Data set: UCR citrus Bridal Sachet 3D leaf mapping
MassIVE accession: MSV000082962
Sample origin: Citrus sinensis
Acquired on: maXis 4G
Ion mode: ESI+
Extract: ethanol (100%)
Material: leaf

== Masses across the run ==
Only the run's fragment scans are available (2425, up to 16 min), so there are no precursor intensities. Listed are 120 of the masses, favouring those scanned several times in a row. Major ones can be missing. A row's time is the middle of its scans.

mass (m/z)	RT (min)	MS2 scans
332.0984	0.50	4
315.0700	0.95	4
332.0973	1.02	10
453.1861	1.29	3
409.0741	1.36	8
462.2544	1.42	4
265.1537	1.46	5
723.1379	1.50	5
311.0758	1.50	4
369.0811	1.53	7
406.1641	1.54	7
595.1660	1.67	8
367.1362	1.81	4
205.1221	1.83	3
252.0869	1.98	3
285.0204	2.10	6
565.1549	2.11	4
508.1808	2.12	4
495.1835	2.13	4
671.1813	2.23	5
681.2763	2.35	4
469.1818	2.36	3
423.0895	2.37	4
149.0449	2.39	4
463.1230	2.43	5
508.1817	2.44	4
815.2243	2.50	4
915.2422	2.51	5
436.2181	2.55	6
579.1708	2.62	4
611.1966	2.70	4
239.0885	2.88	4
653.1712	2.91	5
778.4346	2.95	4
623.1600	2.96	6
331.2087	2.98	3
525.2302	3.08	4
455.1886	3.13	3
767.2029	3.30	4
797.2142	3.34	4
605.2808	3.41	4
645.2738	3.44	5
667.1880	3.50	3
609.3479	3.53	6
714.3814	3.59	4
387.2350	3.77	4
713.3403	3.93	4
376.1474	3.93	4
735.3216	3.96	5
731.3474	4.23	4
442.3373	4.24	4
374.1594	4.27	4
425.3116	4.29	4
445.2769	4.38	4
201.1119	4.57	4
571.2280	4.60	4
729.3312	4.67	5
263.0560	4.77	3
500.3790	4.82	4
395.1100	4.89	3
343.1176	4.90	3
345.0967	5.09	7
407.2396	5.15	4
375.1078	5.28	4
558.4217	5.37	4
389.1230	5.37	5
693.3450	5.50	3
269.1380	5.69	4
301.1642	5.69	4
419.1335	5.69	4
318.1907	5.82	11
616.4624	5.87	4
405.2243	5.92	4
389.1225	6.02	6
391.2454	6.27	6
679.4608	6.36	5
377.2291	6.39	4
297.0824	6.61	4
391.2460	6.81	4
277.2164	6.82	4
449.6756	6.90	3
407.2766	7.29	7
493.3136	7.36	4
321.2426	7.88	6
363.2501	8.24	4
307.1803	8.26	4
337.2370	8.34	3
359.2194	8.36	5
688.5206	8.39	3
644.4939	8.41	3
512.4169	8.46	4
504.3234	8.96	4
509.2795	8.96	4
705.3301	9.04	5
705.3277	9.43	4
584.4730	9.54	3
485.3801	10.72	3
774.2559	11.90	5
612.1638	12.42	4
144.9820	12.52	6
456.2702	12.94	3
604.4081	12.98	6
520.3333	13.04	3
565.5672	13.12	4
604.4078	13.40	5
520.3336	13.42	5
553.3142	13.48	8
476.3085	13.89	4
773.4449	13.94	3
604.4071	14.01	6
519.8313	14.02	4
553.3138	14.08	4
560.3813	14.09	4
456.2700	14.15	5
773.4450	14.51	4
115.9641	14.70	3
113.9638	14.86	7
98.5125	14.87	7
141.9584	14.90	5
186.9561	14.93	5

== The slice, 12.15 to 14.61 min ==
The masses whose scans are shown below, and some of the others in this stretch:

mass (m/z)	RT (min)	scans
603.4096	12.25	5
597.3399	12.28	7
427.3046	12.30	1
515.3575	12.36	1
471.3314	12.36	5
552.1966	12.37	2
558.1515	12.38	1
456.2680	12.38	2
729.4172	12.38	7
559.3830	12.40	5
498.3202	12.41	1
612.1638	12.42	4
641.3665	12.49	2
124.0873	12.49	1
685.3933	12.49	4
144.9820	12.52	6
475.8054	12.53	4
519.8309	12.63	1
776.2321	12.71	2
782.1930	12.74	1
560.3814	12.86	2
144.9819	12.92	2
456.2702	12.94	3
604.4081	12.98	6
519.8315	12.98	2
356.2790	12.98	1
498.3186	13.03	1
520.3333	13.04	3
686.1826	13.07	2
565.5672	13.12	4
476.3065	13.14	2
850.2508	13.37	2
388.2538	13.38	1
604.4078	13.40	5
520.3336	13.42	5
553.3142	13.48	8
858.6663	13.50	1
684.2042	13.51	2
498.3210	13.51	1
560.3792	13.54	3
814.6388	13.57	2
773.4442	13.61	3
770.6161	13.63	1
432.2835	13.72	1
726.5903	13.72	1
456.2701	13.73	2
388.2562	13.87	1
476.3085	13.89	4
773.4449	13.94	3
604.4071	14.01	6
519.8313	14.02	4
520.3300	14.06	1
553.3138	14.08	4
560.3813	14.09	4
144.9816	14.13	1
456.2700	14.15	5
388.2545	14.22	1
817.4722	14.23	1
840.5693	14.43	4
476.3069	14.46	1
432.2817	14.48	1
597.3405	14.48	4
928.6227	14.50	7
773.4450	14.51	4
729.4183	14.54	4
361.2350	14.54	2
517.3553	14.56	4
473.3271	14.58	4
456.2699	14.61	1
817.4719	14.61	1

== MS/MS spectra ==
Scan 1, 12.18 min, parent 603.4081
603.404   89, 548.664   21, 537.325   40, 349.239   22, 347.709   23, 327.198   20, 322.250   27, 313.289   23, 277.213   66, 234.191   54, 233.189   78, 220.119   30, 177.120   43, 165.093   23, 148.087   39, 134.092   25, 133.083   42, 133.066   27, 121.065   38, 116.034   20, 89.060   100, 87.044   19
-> Best ion formula, uncertain: C32H59O10+. A better scan would help confirm this.

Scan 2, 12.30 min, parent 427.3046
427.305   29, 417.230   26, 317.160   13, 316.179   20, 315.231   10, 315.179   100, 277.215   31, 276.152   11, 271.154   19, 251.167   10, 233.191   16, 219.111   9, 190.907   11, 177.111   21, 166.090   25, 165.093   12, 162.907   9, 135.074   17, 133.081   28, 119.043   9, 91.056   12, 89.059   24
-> Tentatively CC(C)(C)CC(C)(C)c1ccc(OCCOCCOCCOCCOCCO)cc1 (C24H42O6, [M+H]+). (p = 0.63). Likely class: Benzene and substituted derivatives. A better scan would help confirm this.
Peaks:
  427.305 C24H43O6+ (precursor)
  315.231 C21H31O2+
  315.179 C16H27O6+ (C8H16 lost)
  277.215 C18H29O2+ (C6H14O4 lost)
  271.154 C14H23O5+ (C10H20O lost)
  233.191 C16H25O+ (C8H18O5 lost)
Chance of each structure for C24H42O6 [M+H]+:
  CC(C)(C)CC(C)(C)c1ccc(OCCOCCOCCOCCOCCO)cc1, p=63%
  CCCCCC(C)(C)c1ccc(OCCOCCOCCOCCOCCO)cc1, p=6%
  something else, p=31%

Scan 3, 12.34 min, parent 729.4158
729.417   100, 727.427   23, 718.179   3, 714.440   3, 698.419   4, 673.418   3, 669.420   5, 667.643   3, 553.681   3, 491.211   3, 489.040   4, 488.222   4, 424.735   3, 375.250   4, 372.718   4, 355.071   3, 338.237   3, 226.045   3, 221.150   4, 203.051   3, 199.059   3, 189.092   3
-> Best ion formula, uncertain: C36H66KO12+. Another ion of the same compound would help confirm this.

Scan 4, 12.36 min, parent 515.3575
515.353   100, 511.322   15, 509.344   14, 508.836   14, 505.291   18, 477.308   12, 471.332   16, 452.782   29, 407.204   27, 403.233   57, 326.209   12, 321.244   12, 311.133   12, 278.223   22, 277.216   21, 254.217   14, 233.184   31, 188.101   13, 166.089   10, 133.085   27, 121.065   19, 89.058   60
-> Best ion formula, uncertain: C28H51O8+. A better scan would help confirm this.

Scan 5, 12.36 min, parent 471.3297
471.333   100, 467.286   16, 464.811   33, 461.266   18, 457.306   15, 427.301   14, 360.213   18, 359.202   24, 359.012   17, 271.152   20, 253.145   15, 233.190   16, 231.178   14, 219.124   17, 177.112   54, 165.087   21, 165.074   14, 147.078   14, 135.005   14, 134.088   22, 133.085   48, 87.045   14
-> Best ion formula, uncertain: C26H47O7+. A better scan would help confirm this.

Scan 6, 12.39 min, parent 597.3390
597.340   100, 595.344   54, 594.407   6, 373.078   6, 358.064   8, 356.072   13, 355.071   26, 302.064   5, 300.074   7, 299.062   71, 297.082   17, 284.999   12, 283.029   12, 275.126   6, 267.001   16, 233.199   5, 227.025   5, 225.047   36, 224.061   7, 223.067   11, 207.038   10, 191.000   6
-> Likely siloxane background ion. (p = 0.95)

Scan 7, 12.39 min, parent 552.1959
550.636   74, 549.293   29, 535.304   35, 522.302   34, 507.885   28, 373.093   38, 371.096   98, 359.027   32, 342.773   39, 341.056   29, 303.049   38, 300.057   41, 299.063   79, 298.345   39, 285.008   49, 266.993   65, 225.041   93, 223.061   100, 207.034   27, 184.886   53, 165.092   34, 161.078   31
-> Likely siloxane background ion. A better scan would help confirm this. (p = 0.93)

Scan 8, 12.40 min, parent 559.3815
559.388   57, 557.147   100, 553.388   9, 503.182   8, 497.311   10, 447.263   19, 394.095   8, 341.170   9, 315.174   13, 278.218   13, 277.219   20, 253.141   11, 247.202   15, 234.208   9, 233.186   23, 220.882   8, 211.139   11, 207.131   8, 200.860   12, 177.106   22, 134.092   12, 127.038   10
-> Best ion formula, uncertain: C30H55O9+. A better scan would help confirm this. Some main peaks are unassigned, so the spectrum may be mixed.

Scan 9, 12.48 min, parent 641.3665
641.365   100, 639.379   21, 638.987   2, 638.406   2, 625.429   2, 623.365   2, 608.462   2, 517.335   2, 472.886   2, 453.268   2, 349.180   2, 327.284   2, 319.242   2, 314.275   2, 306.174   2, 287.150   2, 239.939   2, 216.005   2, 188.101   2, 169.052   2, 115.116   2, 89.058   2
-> Ion formula C32H58KO10+; adduct and structure open. Another ion of the same compound would help confirm this.

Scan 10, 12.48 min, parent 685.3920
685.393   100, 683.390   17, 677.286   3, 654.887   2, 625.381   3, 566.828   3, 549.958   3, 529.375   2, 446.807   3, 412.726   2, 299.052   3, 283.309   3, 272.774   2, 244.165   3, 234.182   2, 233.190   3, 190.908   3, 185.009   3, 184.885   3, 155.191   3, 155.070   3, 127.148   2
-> Best ion formula, uncertain: C34H62KO11+. Another ion of the same compound would help confirm this.

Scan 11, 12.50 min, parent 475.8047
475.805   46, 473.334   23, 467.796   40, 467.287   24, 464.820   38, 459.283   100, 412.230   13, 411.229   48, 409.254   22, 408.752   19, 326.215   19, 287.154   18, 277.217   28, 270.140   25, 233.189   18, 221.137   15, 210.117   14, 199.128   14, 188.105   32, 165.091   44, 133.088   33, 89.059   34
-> Fragments with one fitting formula: 89.059 C4H9O2+. Possible markers: 89.059 (polyethylene glycol unit).

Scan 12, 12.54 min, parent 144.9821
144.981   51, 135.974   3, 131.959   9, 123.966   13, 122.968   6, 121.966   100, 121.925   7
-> Likely inorganic or metal-containing ion. (p = 0.80)

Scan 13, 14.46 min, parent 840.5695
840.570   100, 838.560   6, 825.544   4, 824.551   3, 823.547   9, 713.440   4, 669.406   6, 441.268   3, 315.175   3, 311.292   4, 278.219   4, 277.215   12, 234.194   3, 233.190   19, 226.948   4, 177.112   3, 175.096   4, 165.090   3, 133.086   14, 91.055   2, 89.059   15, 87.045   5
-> Ion formula C42H82NO15+; adduct and structure open. A better scan would help confirm this. (p = 0.92).
Peaks:
  840.570 C42H82NO15+ (precursor)
  669.406 C32H61O14+ (C10H21NO lost)
  441.268 C20H41O10+
  315.175 C23H23O+
  311.292 C20H39O2+
  277.215 C18H29O2+
  233.190 C16H25O+
  177.112 C8H17O4+
  175.096 C8H15O4+
  165.090 C10H13O2+
  133.086 C6H13O3+
  89.059 C4H9O2+
  87.045 C4H7O2+

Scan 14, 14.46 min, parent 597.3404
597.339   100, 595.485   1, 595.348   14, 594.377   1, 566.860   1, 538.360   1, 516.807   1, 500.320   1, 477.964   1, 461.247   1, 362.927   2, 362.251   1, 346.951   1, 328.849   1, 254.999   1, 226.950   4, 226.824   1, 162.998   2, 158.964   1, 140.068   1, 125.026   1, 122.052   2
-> Ion formula C30H54KO9+; adduct and structure open. Another ion of the same compound would help confirm this.

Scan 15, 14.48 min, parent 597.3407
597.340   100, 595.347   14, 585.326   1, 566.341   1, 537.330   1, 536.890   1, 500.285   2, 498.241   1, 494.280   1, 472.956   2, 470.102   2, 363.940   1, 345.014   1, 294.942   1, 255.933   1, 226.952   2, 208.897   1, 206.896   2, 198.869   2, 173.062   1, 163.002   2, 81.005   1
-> Ion formula C30H54KO9+; adduct and structure open. Another ion of the same compound would help confirm this.

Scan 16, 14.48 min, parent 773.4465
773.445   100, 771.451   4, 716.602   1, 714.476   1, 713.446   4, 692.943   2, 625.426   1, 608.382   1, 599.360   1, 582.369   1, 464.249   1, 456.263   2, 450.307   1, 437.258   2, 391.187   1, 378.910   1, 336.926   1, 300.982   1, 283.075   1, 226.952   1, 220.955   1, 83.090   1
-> Best ion formula, uncertain: C41H66NaO12+. A better scan would help confirm this. (p = 0.84).
Peaks:
  773.445 C41H66NaO12+ (precursor)
  599.360 C35H51O8+
  283.075 C20H11O2+
Chance of each structure for C41H66O12 [M+Na]+:
  alpha-Hederin, CC1OC(OC2C(OC3CCC4(C)C(CCC5(C)C4CC=C4C6CC(C)(C)CCC6(C(=O)O)CCC45C)C3(C)CO)OCC(O)C2O)C(O)C(O)C1O, p=19%
  CC1OC(OC2C(OC(=O)C34CCC(C)(C)CC3C3=CCC5C6(C)CCC(O)C(C)(C)C6CCC5(C)C3(C)CC4O)OCC(O)C2O)C(O)C(O)C1O, p=3%
  something else, p=78%

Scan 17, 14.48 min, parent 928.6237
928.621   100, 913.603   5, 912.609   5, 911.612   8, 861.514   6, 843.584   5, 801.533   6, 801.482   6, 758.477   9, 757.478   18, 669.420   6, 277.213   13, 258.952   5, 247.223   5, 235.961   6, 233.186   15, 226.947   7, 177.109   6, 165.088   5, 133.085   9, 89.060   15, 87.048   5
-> Fragments with one fitting formula: 89.060 C4H9O2+. Possible markers: 89.060 (polyethylene glycol unit).

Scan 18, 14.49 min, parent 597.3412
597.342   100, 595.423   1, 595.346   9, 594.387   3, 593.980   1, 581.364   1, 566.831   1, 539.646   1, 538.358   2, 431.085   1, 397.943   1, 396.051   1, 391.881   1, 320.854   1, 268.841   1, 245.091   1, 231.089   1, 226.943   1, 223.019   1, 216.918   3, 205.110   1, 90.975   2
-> Ion formula C30H54KO9+; adduct and structure open. Another ion of the same compound would help confirm this.

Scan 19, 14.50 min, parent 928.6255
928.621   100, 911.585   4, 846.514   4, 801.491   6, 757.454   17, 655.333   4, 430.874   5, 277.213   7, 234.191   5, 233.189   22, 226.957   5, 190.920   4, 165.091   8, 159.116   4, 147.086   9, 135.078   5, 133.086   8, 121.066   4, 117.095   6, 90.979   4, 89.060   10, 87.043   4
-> Fragments with one fitting formula: 89.060 C4H9O2+, 87.043 C4H7O2+. Possible markers: 89.060 (polyethylene glycol unit).

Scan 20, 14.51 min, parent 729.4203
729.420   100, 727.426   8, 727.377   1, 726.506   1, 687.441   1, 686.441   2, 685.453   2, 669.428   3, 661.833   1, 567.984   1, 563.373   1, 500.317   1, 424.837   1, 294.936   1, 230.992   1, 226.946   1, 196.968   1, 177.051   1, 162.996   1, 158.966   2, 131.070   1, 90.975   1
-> Best ion formula, uncertain: C39H62NaO11+. A better scan would help confirm this.

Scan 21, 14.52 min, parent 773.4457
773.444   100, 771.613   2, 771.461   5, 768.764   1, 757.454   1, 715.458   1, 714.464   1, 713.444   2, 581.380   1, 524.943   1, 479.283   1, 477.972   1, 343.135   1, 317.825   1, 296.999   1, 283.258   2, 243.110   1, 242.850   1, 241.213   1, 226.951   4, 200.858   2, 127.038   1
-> Best ion formula, uncertain: C41H66NaO12+. A better scan would help confirm this.

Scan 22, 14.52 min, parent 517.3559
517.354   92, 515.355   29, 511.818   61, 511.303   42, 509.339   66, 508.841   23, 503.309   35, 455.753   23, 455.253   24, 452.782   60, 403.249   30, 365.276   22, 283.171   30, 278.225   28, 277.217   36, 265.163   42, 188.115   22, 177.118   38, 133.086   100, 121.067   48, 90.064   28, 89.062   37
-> Best ion formula, uncertain: C28H51O8+. The selected precursor is its M+2 isotope peak.

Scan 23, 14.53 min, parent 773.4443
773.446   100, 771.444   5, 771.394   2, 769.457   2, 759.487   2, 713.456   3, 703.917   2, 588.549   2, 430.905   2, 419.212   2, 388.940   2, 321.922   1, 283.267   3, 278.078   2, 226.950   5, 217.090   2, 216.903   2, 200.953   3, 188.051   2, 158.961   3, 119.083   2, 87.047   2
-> Best ion formula, uncertain: C41H66NaO12+. A better scan would help confirm this.

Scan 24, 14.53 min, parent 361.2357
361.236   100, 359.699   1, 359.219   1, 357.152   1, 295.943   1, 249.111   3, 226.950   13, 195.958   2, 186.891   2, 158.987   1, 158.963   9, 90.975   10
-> Best ion formula, uncertain: C20H34NaO4+. A better scan would help confirm this.

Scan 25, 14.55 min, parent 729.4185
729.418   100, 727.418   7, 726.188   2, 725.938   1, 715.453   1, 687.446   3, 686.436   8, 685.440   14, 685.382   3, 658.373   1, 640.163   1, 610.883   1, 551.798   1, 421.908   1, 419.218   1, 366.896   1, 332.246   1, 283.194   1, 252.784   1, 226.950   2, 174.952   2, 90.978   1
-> Best ion formula, uncertain: C39H62NaO11+. A better scan would help confirm this.

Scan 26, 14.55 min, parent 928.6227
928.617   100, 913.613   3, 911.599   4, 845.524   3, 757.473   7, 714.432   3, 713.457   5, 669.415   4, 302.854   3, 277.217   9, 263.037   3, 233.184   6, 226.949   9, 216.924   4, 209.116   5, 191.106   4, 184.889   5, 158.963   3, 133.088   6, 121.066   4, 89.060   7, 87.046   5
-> Neutral losses: NH3 to 911.599. Fragments with one fitting formula: 89.060 C4H9O2+. Possible markers: 89.060 (polyethylene glycol unit).

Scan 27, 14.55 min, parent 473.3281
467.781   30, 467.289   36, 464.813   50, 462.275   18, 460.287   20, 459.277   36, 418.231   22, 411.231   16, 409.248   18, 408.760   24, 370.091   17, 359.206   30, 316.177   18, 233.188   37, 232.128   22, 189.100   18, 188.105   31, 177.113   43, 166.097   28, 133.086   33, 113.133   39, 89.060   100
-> Fragments with one fitting formula: 113.133 C8H17+, 89.060 C4H9O2+. Possible markers: 89.060 (polyethylene glycol unit).

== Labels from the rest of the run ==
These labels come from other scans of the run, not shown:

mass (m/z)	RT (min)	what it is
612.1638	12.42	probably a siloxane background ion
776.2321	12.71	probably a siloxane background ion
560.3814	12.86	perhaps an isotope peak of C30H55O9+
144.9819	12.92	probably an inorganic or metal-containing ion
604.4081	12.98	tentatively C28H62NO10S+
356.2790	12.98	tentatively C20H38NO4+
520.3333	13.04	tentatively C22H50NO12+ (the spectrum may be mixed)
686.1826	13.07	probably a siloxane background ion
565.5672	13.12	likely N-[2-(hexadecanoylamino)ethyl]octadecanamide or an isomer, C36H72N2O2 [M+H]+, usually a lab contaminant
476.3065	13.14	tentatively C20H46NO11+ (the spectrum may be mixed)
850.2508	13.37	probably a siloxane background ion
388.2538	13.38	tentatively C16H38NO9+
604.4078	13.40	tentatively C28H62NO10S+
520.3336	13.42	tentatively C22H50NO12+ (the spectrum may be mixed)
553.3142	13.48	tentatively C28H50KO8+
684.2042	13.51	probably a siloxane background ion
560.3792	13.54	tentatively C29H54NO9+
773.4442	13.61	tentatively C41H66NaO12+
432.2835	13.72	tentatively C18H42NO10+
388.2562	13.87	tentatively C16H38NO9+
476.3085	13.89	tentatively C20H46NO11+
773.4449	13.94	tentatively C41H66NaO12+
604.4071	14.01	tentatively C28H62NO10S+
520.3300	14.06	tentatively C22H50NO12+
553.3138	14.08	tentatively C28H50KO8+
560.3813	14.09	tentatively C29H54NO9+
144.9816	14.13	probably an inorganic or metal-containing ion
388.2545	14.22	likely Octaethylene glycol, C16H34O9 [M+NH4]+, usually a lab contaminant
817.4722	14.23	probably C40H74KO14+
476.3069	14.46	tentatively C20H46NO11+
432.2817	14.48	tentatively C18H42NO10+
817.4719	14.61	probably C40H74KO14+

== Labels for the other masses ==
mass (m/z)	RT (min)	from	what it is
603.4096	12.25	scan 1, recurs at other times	tentatively C32H59O10+ (perhaps background, or a peak's tail)
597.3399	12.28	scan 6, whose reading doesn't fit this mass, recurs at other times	unlabelled (perhaps background, or a peak's tail)
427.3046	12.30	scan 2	tentatively CC(C)(C)CC(C)(C)c1ccc(OCCOCCOCCOCCOCCO)cc1, C24H42O6 [M+H]+, usually a lab contaminant
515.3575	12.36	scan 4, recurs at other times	tentatively C28H51O8+ (perhaps background, or a peak's tail)
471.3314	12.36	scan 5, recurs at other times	tentatively C26H47O7+ (perhaps background, or a peak's tail)
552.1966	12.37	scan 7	probably a siloxane background ion
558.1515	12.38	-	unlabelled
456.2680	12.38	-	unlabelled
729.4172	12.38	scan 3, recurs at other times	tentatively C36H66KO12+ (perhaps background, or a peak's tail)
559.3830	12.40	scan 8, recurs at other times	tentatively C30H55O9+ (the spectrum may be mixed) (perhaps background, or a peak's tail)
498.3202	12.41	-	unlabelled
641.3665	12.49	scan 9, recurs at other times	probably C32H58KO10+ (perhaps background, or a peak's tail)
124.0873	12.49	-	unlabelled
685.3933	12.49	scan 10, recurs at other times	tentatively C34H62KO11+ (perhaps background, or a peak's tail)
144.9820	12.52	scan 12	probably an inorganic or metal-containing ion
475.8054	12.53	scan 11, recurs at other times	unlabelled (perhaps background, or a peak's tail)
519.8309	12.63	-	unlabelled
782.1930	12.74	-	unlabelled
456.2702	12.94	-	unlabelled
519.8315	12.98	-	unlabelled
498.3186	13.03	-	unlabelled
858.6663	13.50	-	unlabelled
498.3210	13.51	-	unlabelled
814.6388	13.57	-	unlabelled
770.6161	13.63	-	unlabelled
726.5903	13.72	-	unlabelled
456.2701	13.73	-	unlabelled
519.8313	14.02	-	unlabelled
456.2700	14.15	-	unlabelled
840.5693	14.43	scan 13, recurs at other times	probably C42H82NO15+ (perhaps background, or a peak's tail)
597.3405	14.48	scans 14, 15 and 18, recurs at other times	probably C30H54KO9+ (perhaps background, or a peak's tail)
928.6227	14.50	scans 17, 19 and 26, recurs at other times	unlabelled (perhaps background, or a peak's tail)
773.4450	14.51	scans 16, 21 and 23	tentatively C41H66NaO12+
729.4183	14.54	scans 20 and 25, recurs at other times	tentatively C39H62NaO11+ (perhaps background, or a peak's tail)
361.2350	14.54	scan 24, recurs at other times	tentatively C20H34NaO4+ (perhaps background, or a peak's tail)
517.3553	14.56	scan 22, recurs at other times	perhaps an isotope peak of C28H51O8+ (perhaps background, or a peak's tail)
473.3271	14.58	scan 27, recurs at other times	unlabelled (perhaps background, or a peak's tail)
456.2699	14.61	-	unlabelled